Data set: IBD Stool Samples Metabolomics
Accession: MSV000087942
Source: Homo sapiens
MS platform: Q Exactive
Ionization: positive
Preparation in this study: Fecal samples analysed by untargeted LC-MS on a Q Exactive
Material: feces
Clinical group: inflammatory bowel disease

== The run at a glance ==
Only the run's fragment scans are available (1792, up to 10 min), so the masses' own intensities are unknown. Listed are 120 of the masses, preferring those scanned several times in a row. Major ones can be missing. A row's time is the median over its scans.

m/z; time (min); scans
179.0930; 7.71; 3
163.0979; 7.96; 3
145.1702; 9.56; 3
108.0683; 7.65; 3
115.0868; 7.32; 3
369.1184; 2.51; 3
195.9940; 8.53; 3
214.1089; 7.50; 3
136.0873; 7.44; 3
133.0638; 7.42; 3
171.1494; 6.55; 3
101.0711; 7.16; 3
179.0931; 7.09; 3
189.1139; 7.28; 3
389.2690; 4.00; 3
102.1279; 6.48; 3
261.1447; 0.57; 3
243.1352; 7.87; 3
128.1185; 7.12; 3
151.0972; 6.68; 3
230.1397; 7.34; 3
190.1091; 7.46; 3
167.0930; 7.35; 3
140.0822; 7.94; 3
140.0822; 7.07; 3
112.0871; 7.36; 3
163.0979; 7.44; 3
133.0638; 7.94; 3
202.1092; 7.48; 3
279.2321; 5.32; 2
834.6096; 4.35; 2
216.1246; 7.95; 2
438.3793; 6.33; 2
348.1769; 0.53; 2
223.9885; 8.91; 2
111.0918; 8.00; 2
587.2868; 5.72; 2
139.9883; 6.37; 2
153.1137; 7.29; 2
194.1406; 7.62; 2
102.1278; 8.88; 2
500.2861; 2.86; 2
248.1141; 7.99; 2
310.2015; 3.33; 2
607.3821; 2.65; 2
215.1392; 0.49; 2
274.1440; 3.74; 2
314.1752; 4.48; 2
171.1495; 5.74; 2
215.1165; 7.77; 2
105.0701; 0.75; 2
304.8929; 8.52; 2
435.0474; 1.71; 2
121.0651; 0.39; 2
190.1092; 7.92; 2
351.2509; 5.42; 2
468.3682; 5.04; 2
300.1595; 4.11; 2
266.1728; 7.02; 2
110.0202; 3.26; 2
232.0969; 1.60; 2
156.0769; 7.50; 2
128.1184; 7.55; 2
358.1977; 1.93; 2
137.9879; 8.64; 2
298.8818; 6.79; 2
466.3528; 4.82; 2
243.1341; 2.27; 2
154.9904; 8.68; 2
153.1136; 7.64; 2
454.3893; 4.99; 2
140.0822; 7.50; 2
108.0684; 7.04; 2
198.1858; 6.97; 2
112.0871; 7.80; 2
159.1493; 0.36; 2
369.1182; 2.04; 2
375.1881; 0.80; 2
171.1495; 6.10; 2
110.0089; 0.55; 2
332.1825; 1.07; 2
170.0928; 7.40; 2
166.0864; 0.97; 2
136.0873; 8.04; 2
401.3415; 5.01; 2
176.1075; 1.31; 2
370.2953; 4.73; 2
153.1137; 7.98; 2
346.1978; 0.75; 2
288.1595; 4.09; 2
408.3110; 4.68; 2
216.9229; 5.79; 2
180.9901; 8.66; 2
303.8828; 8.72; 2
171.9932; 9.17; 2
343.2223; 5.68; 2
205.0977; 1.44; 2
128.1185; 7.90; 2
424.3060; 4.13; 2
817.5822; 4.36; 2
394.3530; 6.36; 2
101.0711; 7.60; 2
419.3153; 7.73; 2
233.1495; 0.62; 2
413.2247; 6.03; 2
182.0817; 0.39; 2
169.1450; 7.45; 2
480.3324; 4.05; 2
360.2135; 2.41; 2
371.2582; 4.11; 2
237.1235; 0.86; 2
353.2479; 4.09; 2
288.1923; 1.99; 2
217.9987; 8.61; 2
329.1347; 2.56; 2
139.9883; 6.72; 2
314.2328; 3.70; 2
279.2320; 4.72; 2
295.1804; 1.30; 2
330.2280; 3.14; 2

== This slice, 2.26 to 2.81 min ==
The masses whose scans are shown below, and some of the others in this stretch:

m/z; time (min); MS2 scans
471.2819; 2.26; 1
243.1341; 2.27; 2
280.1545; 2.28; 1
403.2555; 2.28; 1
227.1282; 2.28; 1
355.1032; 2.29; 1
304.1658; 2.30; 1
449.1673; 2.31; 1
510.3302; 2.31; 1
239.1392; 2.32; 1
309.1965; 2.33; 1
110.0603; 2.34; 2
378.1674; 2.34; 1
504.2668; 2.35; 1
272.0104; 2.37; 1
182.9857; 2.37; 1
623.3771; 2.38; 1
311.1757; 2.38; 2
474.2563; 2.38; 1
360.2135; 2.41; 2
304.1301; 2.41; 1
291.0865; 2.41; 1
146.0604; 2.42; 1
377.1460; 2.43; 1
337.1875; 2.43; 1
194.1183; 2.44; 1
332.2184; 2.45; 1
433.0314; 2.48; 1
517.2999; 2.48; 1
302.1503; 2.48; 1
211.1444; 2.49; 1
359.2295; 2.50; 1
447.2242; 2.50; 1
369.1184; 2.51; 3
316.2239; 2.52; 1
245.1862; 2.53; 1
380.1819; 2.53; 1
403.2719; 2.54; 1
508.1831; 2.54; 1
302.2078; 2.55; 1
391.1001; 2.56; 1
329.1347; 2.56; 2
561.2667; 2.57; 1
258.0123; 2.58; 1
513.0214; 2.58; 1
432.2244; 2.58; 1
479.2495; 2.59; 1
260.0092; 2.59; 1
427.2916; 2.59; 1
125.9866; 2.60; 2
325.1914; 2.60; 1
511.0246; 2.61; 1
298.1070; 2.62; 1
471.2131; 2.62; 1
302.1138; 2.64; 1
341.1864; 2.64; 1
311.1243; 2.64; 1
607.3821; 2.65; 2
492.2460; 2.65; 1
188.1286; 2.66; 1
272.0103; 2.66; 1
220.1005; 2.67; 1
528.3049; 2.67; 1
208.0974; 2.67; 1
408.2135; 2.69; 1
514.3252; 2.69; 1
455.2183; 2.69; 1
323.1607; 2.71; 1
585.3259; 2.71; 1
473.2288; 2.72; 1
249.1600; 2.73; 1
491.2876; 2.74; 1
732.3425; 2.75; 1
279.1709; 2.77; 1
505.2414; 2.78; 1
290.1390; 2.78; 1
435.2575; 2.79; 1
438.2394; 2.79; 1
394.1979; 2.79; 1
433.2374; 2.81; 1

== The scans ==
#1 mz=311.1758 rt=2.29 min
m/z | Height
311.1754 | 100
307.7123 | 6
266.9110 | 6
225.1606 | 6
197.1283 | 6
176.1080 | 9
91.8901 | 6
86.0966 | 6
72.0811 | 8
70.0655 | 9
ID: Best ion formula, uncertain: C19H23N2O2+. Estimated probability 0.72.
Fragment ions:
  70.0655 C4H8N+
  72.0811 C4H10N+
  86.0966 C5H12N+
  176.1080 C11H14NO+
  197.1283 C10H17N2O2+
  311.1754 C19H23N2O2+ (precursor)

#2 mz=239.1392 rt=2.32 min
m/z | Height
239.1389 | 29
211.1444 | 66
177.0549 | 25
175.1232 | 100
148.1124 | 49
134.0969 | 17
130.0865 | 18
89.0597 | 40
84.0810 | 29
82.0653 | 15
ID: Best ion formula, uncertain: C12H19N2O3+. Estimated probability 0.82. Likely class: Carboxylic acids and derivatives.
Candidates for C12H18N2O3 [M+H]+, with the chance of each:
  2-amino-6-(2-formyl-5-methylpyrrol-1-yl)hexanoic acid, Cc1ccc(C=O)n1CCCCC(N)C(=O)O (in silico) (19%)
  not listed (81%)
Fragment ions:
  82.0653 C5H8N+
  84.0810 C5H10N+
  130.0865 C6H12NO2+
  134.0969 C9H12N+
  148.1124 C10H14N+
  175.1232 C11H15N2+
  211.1444 C11H19N2O2+
  239.1389 C12H19N2O3+ (precursor)

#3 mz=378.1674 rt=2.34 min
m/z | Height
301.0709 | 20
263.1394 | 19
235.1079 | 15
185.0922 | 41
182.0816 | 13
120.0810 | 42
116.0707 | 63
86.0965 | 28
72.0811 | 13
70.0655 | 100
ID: Tentatively Asp-Phe-Pro, NC(CC(=O)O)C(=O)NC(Cc1ccccc1)C(=O)N1CCCC1C(=O)O or a related isomer (C18H23N3O6, [M+H]+). This scan alone may not settle the call. Estimated probability 0.55.
Fragment ions:
  70.0655 C4H8N+
  72.0811 C4H10N+
  86.0965 C5H12N+
  116.0707 C5H10NO2+
  120.0810 C8H10N+
  182.0816 C9H12NO3+
  185.0922 C8H13N2O3+
  235.1079 C12H15N2O3+
  263.1394 C14H19N2O3+

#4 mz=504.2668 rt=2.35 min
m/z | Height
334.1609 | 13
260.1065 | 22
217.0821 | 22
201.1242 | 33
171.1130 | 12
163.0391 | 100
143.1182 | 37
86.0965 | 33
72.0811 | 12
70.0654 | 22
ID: Best ion formula, uncertain: C21H38N5O9+. Estimated probability 0.56.
Fragment ions:
  70.0654 C4H8N+
  72.0811 C4H10N+
  86.0965 C5H12N+
  143.1182 C7H15N2O+
  163.0391 C9H7O3+
  171.1130 C8H15N2O2+
  201.1242 C9H17N2O3+
  217.0821 C8H13N2O5+
  334.1609 C13H24N3O7+

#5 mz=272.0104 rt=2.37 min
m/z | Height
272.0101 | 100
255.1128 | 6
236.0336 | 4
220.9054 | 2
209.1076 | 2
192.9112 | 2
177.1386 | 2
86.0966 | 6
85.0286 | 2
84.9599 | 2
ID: Losses from the precursor: HCl to 236.0336.

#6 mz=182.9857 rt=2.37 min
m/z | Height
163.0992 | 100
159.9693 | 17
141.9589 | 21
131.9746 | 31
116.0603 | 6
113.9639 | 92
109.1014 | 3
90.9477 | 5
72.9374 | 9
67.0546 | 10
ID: Reads as inorganic or metal-containing ion. Estimated probability 0.80.

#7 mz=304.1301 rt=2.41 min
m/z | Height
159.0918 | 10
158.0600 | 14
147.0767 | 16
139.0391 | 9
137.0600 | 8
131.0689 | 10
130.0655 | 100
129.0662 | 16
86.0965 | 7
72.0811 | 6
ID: [M+H]+ of C15H17N3O4; best candidate, uncertain: indol-3-ylacetylglutamine, NC(=O)CCC(NC(=O)Cc1c[nH]c2ccccc12)C(=O)O. Estimated probability 0.61. Likely class: Carboxylic acids and derivatives.
Candidates for C15H17N3O4 [M+H]+, with the chance of each:
  indol-3-ylacetylglutamine, NC(=O)CCC(NC(=O)Cc1c[nH]c2ccccc12)C(=O)O (61%)
  NC(=O)CCC(NC(=O)Cc1cc2ccccc2[nH]1)C(=O)O (5%)
  not listed (34%)
Fragment ions:
  72.0811 C4H10N+
  86.0965 C5H12N+
  129.0662 C5H9N2O2+
  130.0655 C9H8N+
  137.0600 C8H9O2+
  139.0391 C7H7O3+
  147.0767 C5H11N2O3+
  158.0600 C10H8NO+
  159.0918 C10H11N2+

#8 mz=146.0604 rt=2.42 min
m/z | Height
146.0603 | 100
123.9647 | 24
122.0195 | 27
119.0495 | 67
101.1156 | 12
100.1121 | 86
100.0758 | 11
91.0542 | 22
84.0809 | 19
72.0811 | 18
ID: Best ion formula, uncertain: C9H8NO+. This scan alone may not settle the call.

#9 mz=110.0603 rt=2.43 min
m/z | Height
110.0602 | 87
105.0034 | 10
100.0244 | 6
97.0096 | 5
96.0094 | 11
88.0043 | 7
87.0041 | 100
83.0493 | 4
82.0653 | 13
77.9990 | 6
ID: Composition C6H8NO+; not identified further. This scan alone may not settle the call. Much of the strong signal is not assigned to this ion.

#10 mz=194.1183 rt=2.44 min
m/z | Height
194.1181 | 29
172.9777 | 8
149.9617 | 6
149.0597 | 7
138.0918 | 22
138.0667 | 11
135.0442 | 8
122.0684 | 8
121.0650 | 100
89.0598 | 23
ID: Best ion formula, uncertain: C11H16NO2+. This scan alone may not settle the call. Estimated probability 0.76.
Fragment ions:
  121.0650 C8H9O+
  135.0442 C8H7O2+
  138.0918 C8H12NO+
  149.0597 C9H9O2+
  194.1181 C11H16NO2+ (precursor)

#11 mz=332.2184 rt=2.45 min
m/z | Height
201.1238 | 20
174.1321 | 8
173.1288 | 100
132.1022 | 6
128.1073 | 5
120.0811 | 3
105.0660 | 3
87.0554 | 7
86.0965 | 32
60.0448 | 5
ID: Ion C15H30N3O5+, likely [M+H]+ of C15H29N3O5; structure open. Estimated probability 1.00. Likely class: Carboxylic acids and derivatives.
Candidates for C15H29N3O5 [M+H]+, with the chance of each:
  Ser-Ile-Ile, CCC(C)C(NC(=O)C(NC(=O)C(N)CO)C(C)CC)C(=O)O (16%)
  Ser-Ile-Leu, CCC(C)C(NC(=O)C(N)CO)C(=O)NC(CC(C)C)C(=O)O (10%)
  Ser-Leu-Leu, CC(C)CC(NC(=O)C(CC(C)C)NC(=O)C(N)CO)C(=O)O (4%)
  Ser-Leu-Ile, CCC(C)C(NC(=O)C(CC(C)C)NC(=O)C(N)CO)C(=O)O (4%)
  not listed (66%)
Fragment ions:
  60.0448 C2H6NO+
  86.0965 C5H12N+
  87.0554 C3H7N2O+
  128.1073 C7H14NO+
  132.1022 C6H14NO2+
  173.1288 C8H17N2O2+
  201.1238 C9H17N2O3+

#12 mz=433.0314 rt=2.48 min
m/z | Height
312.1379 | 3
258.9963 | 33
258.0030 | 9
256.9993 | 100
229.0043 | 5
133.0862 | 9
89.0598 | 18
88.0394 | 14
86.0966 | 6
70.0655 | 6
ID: Candidate ion formulas, none certain: C13H15N4O9P2+ 0.27. Losses from the precursor: C6H8O6 to 256.9993. Small ions: 133.0862 C6H13O3+, 89.0598 C4H9O2+, 88.0394 C3H6NO2+, 86.0966 C5H12N+, 70.0655 C4H8N+. Often a marker: 89.0598 (polyethylene glycol unit); isomers are possible.

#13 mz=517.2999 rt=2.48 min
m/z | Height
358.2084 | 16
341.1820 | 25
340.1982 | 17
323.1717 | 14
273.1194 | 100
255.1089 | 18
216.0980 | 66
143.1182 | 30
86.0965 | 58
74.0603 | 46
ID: Best ion formula, uncertain: C22H41N6O8+. Another ion of the same compound would help confirm this. Estimated probability 0.53.
Fragment ions:
  74.0603 C3H8NO+
  86.0965 C5H12N+
  143.1182 C7H15N2O+
  216.0980 C8H14N3O4+
  273.1194 C10H17N4O5+
  341.1820 C15H25N4O5+
  358.2084 C15H28N5O5+

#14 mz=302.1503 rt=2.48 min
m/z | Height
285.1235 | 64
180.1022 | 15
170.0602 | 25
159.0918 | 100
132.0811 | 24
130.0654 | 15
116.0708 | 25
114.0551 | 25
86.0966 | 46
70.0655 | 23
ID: [M+H]+ of C16H19N3O3; probably trp-pro, NC(Cc1c[nH]c2ccccc12)C(=O)N1CCCC1C(=O)O or a near isomer. Estimated probability 0.79. Likely class: Carboxylic acids and derivatives.
Fragment ions:
  70.0655 C4H8N+
  86.0966 C5H12N+
  114.0551 C5H8NO2+
  116.0708 C5H10NO2+
  130.0654 C9H8N+
  132.0811 C9H10N+
  159.0918 C10H11N2+
  170.0602 C11H8NO+
  180.1022 C10H14NO2+
  285.1235 C16H17N2O3+

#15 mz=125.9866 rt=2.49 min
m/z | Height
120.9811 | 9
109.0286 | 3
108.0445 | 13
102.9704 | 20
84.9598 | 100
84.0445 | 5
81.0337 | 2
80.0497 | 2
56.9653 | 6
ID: Likely calcium adduct ion: CaC3H4NO2+. Estimated probability 0.65.

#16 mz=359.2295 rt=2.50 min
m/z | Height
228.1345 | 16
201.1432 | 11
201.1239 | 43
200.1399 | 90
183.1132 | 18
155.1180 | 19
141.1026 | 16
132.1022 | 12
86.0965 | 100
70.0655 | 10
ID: Tentatively Asn-Leu-Ile, CCC(C)C(NC(=O)C(CC(C)C)NC(=O)C(N)CC(N)=O)C(=O)O or a related isomer (C16H30N4O5, [M+H]+). Estimated probability 0.52. Likely class: Polypeptides.
Fragment ions:
  70.0655 C4H8N+
  86.0965 C5H12N+
  132.1022 C6H14NO2+
  141.1026 C7H13N2O+
  155.1180 C8H15N2O+
  183.1132 C9H15N2O2+
  200.1399 C9H18N3O2+
  201.1239 C9H17N2O3+
  228.1345 C10H18N3O3+

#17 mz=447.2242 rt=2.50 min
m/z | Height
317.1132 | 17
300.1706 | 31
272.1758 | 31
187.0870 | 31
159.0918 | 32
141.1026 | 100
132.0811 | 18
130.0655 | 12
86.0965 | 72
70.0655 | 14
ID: Tentatively CCC(C)C(N)C(=O)NC(Cc1c[nH]c2ccccc12)C(=O)NC(CCC(=O)O)C(=O)O or a related isomer (C22H30N4O6, [M+H]+). Estimated probability 0.52. Likely class: Polypeptides.
Candidates for C22H30N4O6 [M+H]+, with the chance of each:
  CCC(C)C(N)C(=O)NC(Cc1c[nH]c2ccccc12)C(=O)NC(CCC(=O)O)C(=O)O (32%)
  CC(C)CC(N)C(=O)NC(Cc1c[nH]c2ccccc12)C(=O)NC(CCC(=O)O)C(=O)O (5%)
  not listed (63%)
Fragment ions:
  70.0655 C4H8N+
  86.0965 C5H12N+
  130.0655 C9H8N+
  132.0811 C9H10N+
  141.1026 C7H13N2O+
  159.0918 C10H11N2+
  187.0870 C11H11N2O+
  272.1758 C16H22N3O+
  300.1706 C17H22N3O2+
  317.1132 C16H17N2O5+

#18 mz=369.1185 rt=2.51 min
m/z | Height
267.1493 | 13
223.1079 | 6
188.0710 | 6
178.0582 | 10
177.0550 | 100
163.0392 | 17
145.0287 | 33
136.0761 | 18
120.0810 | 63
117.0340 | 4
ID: Small ions: 136.0761 C8H10NO+, 120.0810 C8H10N+. Often a marker: 136.0761 (tyrosine immonium), 120.0810 (phenylalanine immonium); isomers are possible.

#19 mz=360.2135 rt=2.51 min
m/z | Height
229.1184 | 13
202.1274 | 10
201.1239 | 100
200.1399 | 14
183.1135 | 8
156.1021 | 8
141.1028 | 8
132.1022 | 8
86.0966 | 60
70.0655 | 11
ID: Tentatively Asp-Ile-Ile, CCC(C)C(NC(=O)C(NC(=O)C(N)CC(=O)O)C(C)CC)C(=O)O or a related isomer (C16H29N3O6, [M+H]+). Estimated probability 0.51.
Fragment ions:
  70.0655 C4H8N+
  86.0966 C5H12N+
  132.1022 C6H14NO2+
  141.1028 C7H13N2O+
  156.1021 C8H14NO2+
  183.1135 C9H15N2O2+
  200.1399 C9H18N3O2+
  201.1239 C9H17N2O3+
  229.1184 C10H17N2O4+

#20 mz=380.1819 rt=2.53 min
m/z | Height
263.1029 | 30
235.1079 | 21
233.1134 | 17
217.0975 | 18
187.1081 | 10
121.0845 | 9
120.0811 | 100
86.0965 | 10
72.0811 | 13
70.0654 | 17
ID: Tentatively Phe-Asp-Val, CC(C)C(NC(=O)C(CC(=O)O)NC(=O)C(N)Cc1ccccc1)C(=O)O or a related isomer (C18H25N3O6, [M+H]+). Estimated probability 0.69. Likely class: Carboxylic acids and derivatives.
Fragment ions:
  70.0654 C4H8N+
  72.0811 C4H10N+
  86.0965 C5H12N+
  120.0811 C8H10N+
  187.1081 C8H15N2O3+
  217.0975 C12H13N2O2+
  233.1134 C9H17N2O5+
  235.1079 C12H15N2O3+
  263.1029 C13H15N2O4+

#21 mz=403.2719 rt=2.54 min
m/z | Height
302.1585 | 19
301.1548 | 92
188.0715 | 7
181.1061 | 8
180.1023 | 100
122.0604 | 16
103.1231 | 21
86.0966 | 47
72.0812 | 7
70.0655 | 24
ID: Small ions: 122.0604 C7H8NO+, 103.1231 C5H15N2+, 86.0966 C5H12N+, 72.0812 C4H10N+, 70.0655 C4H8N+. Often a marker: 86.0966 (leucine or isoleucine immonium), 70.0655 (proline immonium); isomers are possible.

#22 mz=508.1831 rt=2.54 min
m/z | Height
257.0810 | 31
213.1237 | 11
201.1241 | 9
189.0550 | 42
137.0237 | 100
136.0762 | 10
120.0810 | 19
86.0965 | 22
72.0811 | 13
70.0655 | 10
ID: Small ions: 136.0762 C8H10NO+, 120.0810 C8H10N+, 86.0965 C5H12N+, 72.0811 C4H10N+, 70.0655 C4H8N+. Often a marker: 120.0810 (phenylalanine immonium), 86.0965 (leucine or isoleucine immonium); isomers are possible.

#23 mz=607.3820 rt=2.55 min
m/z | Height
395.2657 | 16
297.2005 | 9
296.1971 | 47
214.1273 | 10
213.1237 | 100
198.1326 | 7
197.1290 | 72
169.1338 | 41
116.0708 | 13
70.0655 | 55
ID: Tentatively CC(C)C(NC(=O)C1CCCN1)C(=O)NC(C(=O)NC(C(=O)N1CCCC1C(=O)N1CCCC1C(=O)O)C(C)C)C(C)C or a related isomer (C30H50N6O7, [M+H]+). Estimated probability 0.62. Likely class: Polypeptides.
Fragment ions:
  70.0655 C4H8N+
  116.0708 C5H10NO2+
  169.1338 C9H17N2O+
  197.1290 C10H17N2O2+
  213.1237 C10H17N2O3+
  296.1971 C15H26N3O3+
  395.2657 C20H35N4O4+

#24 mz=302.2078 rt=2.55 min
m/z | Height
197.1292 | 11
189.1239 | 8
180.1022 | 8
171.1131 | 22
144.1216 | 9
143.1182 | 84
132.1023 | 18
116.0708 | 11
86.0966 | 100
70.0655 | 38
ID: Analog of Gly-Ile (CCC(C)C(NC(=O)CN)C(=O)O); mass difference +113.0841, +C6H11NO. That gives C14H27N3O4 ([M+H]+). Treat the relationship as a lead only.
Fragment ions:
  70.0655 C4H8N+
  86.0966 C5H12N+
  116.0708 C5H10NO2+
  132.1023 C6H14NO2+
  143.1182 C7H15N2O+
  171.1131 C8H15N2O2+
  189.1239 C8H17N2O3+
  197.1292 C10H17N2O2+

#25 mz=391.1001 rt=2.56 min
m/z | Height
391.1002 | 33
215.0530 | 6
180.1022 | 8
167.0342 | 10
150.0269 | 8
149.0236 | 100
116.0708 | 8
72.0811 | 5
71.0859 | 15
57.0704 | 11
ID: Tentatively 3-O-Feruloylquinic acid, COc1cc(C=CC(=O)OC2CC(O)(C(=O)O)CC(O)C2O)ccc1O or a related isomer (C17H20O9, [M+Na]+). Another ion of the same compound would help confirm this. Estimated probability 0.51.
Fragment ions:
  57.0704 C4H9+
  71.0859 C5H11+
  149.0236 C8H5O3+
  167.0342 C8H7O4+
  215.0530 C7H12NaO6+
  391.1002 C17H20NaO9+ (precursor)

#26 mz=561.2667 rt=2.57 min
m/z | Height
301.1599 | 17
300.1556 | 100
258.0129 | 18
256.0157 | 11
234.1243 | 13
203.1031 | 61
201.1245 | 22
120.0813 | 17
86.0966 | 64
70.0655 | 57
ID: Ion C26H37N6O8+, likely [M+H]+ of C26H36N6O8; structure open. Estimated probability 0.95. Likely class: Polypeptides.
Candidates for C26H36N6O8 [M+H]+, with the chance of each:
  NC(=O)CC(N)C(=O)NC(Cc1ccccc1)C(=O)N1CCCC1C(=O)N1CCCC1C(=O)NC(CO)C(=O)O (in silico) (22%)
  not listed (78%)
Fragment ions:
  70.0655 C4H8N+
  86.0966 C5H12N+
  120.0813 C8H10N+
  201.1245 C9H17N2O3+
  203.1031 C8H15N2O4+
  234.1243 C12H16N3O2+
  300.1556 C13H22N3O5+

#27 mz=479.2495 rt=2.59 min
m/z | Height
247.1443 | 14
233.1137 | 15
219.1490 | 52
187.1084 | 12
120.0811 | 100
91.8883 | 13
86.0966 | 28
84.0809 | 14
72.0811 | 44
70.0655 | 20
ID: Ion C23H35N4O7+, likely [M+H]+ of C23H34N4O7; structure open. Estimated probability 0.90. Likely class: Polypeptides.
Candidates for C23H34N4O7 [M+H]+, with the chance of each:
  CC(C)C(NC(=O)C(CC(=O)O)NC(=O)C(NC(=O)C(N)Cc1ccccc1)C(C)C)C(=O)O (in silico) (21%)
  not listed (79%)
Fragment ions:
  70.0655 C4H8N+
  72.0811 C4H10N+
  84.0809 C5H10N+
  86.0966 C5H12N+
  120.0811 C8H10N+
  187.1084 C8H15N2O3+
  219.1490 C13H19N2O+
  233.1137 C9H17N2O5+
  247.1443 C14H19N2O2+

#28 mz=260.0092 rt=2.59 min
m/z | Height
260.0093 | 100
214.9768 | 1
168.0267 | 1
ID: Reads as inorganic or metal-containing ion. This scan alone may not settle the call. Estimated probability 0.78.

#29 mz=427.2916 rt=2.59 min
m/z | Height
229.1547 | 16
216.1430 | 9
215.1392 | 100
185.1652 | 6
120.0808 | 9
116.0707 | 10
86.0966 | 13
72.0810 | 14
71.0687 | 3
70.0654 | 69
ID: Ion C21H39N4O5+, likely [M+H]+ of C21H38N4O5; structure open. Estimated probability 0.97. Likely class: Polypeptides.
Candidates for C21H38N4O5 [M+H]+, with the chance of each:
  CC(C)CC(NC(=O)C(N)C(C)C)C(=O)N1CCCC1C(=O)NC(C(=O)O)C(C)C (15%)
  CCC(C)C(NC(=O)C(N)C(C)C)C(=O)N1CCCC1C(=O)NC(C(=O)O)C(C)C (in silico) (7%)
  not listed (78%)
Fragment ions:
  70.0654 C4H8N+
  72.0810 C4H10N+
  86.0966 C5H12N+
  116.0707 C5H10NO2+
  120.0808 C8H10N+
  185.1652 C10H21N2O+
  215.1392 C10H19N2O3+
  229.1547 C11H21N2O3+

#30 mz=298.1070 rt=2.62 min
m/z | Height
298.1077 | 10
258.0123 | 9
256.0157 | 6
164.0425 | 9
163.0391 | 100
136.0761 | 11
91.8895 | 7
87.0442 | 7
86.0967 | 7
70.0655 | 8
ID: Candidate ion formulas, none certain: C17H16NO4+ 0.36. Small ions: 136.0761 C8H10NO+, 87.0442 C4H7O2+, 86.0967 C5H12N+, 70.0655 C4H8N+.

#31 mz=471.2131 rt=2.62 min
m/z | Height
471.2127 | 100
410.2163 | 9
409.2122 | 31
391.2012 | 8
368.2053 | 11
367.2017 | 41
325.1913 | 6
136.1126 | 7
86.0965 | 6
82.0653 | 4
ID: Ion C25H31N2O7+, likely [M+H]+ of C25H30N2O7; structure open. Estimated probability 0.95.
Fragment ions:
  82.0653 C5H8N+
  86.0965 C5H12N+
  136.1126 C9H14N+
  325.1913 C20H25N2O2+
  367.2017 C22H27N2O3+
  391.2012 C24H27N2O3+
  409.2122 C24H29N2O4+
  471.2127 C25H31N2O7+ (precursor)

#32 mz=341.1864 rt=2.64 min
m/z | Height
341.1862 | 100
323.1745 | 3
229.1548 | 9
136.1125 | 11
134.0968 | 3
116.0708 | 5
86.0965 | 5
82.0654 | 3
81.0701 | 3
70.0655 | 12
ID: Ion C20H25N2O3+, likely [M+H]+ of C20H24N2O3; structure open. Estimated probability 0.95.
Candidates for C20H24N2O3 [M+H]+, with the chance of each:
  3-hydroxyquinidine, C=CC1(O)CN2CCC1CC2C(O)c1ccnc2ccc(OC)cc12 (9%)
  C=CC1CN2CCC1CC2C(O)C1=c2cc(OC)ccc2=NC(=O)C1 (8%)
  C=CC1CN2CCC1CC2C(O)C1=C2OC2Nc2ccc(OC)cc21 (3%)
  not listed (80%)
Fragment ions:
  70.0655 C4H8N+
  81.0701 C6H9+
  82.0654 C5H8N+
  86.0965 C5H12N+
  116.0708 C5H10NO2+
  134.0968 C9H12N+
  136.1125 C9H14N+
  341.1862 C20H25N2O3+ (precursor)

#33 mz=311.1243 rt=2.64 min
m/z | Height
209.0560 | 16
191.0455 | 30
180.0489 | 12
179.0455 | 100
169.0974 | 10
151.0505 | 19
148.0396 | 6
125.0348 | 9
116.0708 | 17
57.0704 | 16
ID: Composition C14H19N2O6+; not identified further. Estimated probability 0.95.
Fragment ions:
  57.0704 C4H9+
  116.0708 C5H10NO2+
  125.0348 C5H5N2O2+
  148.0396 C8H6NO2+
  151.0505 C7H7N2O2+
  169.0974 C8H13N2O2+
  179.0455 C8H7N2O3+
  191.0455 C9H7N2O3+
  209.0560 C9H9N2O4+

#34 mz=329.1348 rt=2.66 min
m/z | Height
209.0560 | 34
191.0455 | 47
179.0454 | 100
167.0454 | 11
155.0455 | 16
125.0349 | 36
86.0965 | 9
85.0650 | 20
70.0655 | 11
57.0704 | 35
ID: Ion C14H21N2O7+, likely [M+H]+ of C14H20N2O7; structure open. Estimated probability 0.98.
Fragment ions:
  57.0704 C4H9+
  70.0655 C4H8N+
  85.0650 C5H9O+
  86.0965 C5H12N+
  125.0349 C5H5N2O2+
  155.0455 C6H7N2O3+
  167.0454 C7H7N2O3+
  179.0454 C8H7N2O3+
  209.0560 C9H9N2O4+

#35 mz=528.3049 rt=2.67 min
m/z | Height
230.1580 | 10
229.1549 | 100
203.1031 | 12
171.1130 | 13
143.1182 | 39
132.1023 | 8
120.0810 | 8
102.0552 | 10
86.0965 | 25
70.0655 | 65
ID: Best ion formula, uncertain: C24H42N5O8+. The call may need more than this one scan. Estimated probability 0.60.
Fragment ions:
  70.0655 C4H8N+
  86.0965 C5H12N+
  102.0552 C4H8NO2+
  120.0810 C8H10N+
  132.1023 C6H14NO2+
  143.1182 C7H15N2O+
  171.1130 C8H15N2O2+
  203.1031 C8H15N2O4+
  229.1549 C11H21N2O3+

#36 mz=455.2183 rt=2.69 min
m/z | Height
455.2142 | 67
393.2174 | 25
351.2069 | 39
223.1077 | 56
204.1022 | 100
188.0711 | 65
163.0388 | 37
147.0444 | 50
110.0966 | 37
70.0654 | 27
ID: Small ions: 110.0966 C7H12N+, 70.0654 C4H8N+. Often a marker: 70.0654 (proline immonium); isomers are possible.

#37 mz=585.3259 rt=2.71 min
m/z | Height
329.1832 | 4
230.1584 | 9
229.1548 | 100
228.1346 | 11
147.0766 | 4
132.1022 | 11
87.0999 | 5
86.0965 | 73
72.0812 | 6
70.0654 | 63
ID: Ion C26H45N6O9+, likely [M+H]+ of C26H44N6O9; structure open. Estimated probability 0.94.
Fragment ions:
  70.0654 C4H8N+
  72.0812 C4H10N+
  86.0965 C5H12N+
  132.1022 C6H14NO2+
  147.0766 C5H11N2O3+
  228.1346 C10H18N3O3+
  229.1548 C11H21N2O3+
  329.1832 C14H25N4O5+

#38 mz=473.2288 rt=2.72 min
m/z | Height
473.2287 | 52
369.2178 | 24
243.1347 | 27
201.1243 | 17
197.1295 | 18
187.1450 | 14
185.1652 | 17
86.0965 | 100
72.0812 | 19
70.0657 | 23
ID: Best ion formula, uncertain: C25H33N2O7+. Estimated probability 0.53.
Candidates for C25H32N2O7 [M+H]+, with the chance of each:
  2-Hydroxy-imipramine glucuronide, CN(C)CCCN1c2ccccc2CCc2cc(OC3OC(C(=O)O)C(O)C(O)C3O)ccc21 (34%)
  not listed (66%)
Fragment ions:
  70.0657 C4H8N+
  72.0812 C4H10N+
  86.0965 C5H12N+
  185.1652 C10H21N2O+
  187.1450 C9H19N2O2+
  197.1295 C10H17N2O2+
  201.1243 C9H17N2O3+
  243.1347 C11H19N2O4+
  369.2178 C22H29N2O3+
  473.2287 C25H33N2O7+ (precursor)

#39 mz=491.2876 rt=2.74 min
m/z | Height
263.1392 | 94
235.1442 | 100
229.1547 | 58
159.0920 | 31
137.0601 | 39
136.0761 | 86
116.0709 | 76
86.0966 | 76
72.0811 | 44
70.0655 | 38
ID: Candidate ion formulas, none certain: C23H44N2O7P+ 0.11. Small ions: 159.0920 C10H11N2+, 137.0601 C8H9O2+, 136.0761 C8H10NO+, 116.0709 C5H10NO2+, 86.0966 C5H12N+, 72.0811 C4H10N+, 70.0655 C4H8N+. Often a marker: 159.0920 (tryptophan immonium), 136.0761 (tyrosine immonium), 86.0966 (leucine or isoleucine immonium); isomers are possible.

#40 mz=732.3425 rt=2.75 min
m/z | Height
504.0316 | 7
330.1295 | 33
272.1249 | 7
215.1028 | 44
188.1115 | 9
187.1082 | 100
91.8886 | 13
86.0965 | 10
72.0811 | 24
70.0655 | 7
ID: Small ions: 86.0965 C5H12N+, 72.0811 C4H10N+, 70.0655 C4H8N+.

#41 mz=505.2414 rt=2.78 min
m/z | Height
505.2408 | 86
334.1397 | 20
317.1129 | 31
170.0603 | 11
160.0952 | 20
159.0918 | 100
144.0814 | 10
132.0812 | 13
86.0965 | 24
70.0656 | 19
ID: Candidate ion formulas, none certain: C23H33N6O7+ 0.14. Small ions: 159.0918 C10H11N2+, 144.0814 C10H10N+, 132.0812 C9H10N+, 86.0965 C5H12N+, 70.0656 C4H8N+. Often a marker: 159.0918 (tryptophan immonium), 86.0965 (leucine or isoleucine immonium), 70.0656 (proline immonium); isomers are possible.

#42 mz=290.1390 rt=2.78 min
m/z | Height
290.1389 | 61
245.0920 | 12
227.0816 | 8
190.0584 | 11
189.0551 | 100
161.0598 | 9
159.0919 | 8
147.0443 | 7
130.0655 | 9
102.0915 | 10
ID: Composition C16H20NO4+; not identified further. Estimated probability 0.97.
Fragment ions:
  102.0915 C5H12NO+
  130.0655 C9H8N+
  147.0443 C9H7O2+
  161.0598 C10H9O2+
  189.0551 C11H9O3+
  290.1389 C16H20NO4+ (precursor)

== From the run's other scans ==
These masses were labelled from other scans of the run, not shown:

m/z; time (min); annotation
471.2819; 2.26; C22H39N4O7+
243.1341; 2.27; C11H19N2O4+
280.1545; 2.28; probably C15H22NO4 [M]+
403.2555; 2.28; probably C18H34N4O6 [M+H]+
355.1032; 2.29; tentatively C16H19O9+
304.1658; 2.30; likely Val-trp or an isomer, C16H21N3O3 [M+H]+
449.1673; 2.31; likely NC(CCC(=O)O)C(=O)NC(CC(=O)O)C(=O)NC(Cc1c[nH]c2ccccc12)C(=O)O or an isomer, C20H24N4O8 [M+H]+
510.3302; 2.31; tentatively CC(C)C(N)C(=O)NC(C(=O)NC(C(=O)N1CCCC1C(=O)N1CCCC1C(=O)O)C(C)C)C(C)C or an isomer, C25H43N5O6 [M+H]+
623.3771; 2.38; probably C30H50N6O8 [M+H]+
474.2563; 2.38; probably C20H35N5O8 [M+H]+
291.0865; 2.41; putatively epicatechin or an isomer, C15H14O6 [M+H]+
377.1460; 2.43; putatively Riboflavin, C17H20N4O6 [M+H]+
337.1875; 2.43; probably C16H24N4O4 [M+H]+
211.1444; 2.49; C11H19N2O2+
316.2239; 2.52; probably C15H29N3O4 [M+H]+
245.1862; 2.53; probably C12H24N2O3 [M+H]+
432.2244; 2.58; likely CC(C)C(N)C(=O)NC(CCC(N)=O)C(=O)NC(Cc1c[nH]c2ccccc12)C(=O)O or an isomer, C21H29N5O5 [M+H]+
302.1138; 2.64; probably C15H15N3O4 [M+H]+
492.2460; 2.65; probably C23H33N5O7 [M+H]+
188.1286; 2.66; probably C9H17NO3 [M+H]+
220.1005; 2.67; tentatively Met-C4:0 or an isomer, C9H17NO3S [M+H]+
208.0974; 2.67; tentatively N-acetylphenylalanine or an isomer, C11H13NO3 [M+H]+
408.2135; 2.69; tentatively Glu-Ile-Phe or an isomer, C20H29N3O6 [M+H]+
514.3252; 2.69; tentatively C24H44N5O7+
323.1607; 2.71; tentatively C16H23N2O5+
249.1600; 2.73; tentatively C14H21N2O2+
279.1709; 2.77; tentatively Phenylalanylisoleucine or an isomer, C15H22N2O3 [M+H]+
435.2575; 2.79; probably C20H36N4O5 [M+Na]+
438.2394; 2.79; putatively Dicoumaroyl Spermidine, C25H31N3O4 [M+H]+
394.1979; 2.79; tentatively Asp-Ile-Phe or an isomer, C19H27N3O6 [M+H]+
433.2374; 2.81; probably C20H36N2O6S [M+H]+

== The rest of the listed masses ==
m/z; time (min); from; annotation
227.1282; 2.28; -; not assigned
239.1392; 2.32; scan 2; tentatively C12H19N2O3+
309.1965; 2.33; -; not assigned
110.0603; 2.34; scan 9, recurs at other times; probably C6H8NO+ (the spectrum may be mixed) (perhaps background, or a peak's tail)
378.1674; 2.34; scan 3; tentatively Asp-Phe-Pro or an isomer, C18H23N3O6 [M+H]+
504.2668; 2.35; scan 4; tentatively C21H38N5O9+
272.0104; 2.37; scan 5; not assigned
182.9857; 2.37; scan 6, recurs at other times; probably an inorganic or metal-containing ion (perhaps background, or a peak's tail)
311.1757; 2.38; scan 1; tentatively C19H23N2O2+
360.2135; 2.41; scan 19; tentatively Asp-Ile-Ile or an isomer, C16H29N3O6 [M+H]+
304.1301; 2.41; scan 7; tentatively indol-3-ylacetylglutamine, C15H17N3O4 [M+H]+
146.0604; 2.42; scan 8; tentatively C9H8NO+
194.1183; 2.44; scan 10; tentatively C11H16NO2+
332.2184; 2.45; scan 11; probably C15H29N3O5 [M+H]+
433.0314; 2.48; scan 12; not assigned
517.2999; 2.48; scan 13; tentatively C22H41N6O8+
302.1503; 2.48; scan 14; likely trp-pro or an isomer, C16H19N3O3 [M+H]+
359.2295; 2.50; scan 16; tentatively Asn-Leu-Ile or an isomer, C16H30N4O5 [M+H]+
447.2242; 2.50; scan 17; tentatively CCC(C)C(N)C(=O)NC(Cc1c[nH]c2ccccc12)C(=O)NC(CCC(=O)O)C(=O)O or an isomer, C22H30N4O6 [M+H]+
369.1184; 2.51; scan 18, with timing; probably [M+H]+ of the molecule that gives 391.1001 (tentatively 3-O-Feruloylquinic acid or an isomer)
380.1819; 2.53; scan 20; tentatively Phe-Asp-Val or an isomer, C18H25N3O6 [M+H]+
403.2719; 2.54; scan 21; not assigned
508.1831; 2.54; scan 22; not assigned
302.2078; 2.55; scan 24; probably C14H27N3O4 [M+H]+
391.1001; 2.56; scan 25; tentatively 3-O-Feruloylquinic acid or an isomer, C17H20O9 [M+Na]+
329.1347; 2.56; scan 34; probably C14H20N2O7 [M+H]+
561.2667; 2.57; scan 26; probably C26H36N6O8 [M+H]+
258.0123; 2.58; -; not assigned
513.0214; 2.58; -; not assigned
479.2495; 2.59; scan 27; probably C23H34N4O7 [M+H]+
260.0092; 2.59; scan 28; probably an inorganic or metal-containing ion
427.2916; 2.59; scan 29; probably C21H38N4O5 [M+H]+
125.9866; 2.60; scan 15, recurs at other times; probably a calcium adduct ion (perhaps background, or a peak's tail)
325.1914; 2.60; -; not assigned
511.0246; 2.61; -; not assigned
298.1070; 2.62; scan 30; not assigned
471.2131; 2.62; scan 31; probably C25H30N2O7 [M+H]+
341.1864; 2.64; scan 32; probably C20H24N2O3 [M+H]+
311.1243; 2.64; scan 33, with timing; probably [M+H-H2O]+ of the molecule that gives 329.1347 (C14H20N2O7)
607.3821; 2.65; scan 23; tentatively CC(C)C(NC(=O)C1CCCN1)C(=O)NC(C(=O)NC(C(=O)N1CCCC1C(=O)N1CCCC1C(=O)O)C(C)C)C(C)C or an isomer, C30H50N6O7 [M+H]+
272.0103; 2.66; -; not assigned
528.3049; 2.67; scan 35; tentatively C24H42N5O8+
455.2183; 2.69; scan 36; not assigned
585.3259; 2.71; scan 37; probably C26H44N6O9 [M+H]+
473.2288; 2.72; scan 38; tentatively C25H33N2O7+
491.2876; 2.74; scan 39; not assigned
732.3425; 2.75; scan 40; not assigned
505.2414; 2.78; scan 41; not assigned
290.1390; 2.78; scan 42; C16H20NO4+

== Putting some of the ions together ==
- At 2.56 min, 2 masses probably come from one molecule, tentatively 3-O-Feruloylquinic acid or an isomer (C17H20O9): 391.1001 [M+Na]+ and 369.1184 [M+H]+.
- At 2.56 min, 2 masses probably come from one molecule, C14H20N2O7: 329.1347 [M+H]+ and 311.1243 [M+H-H2O]+.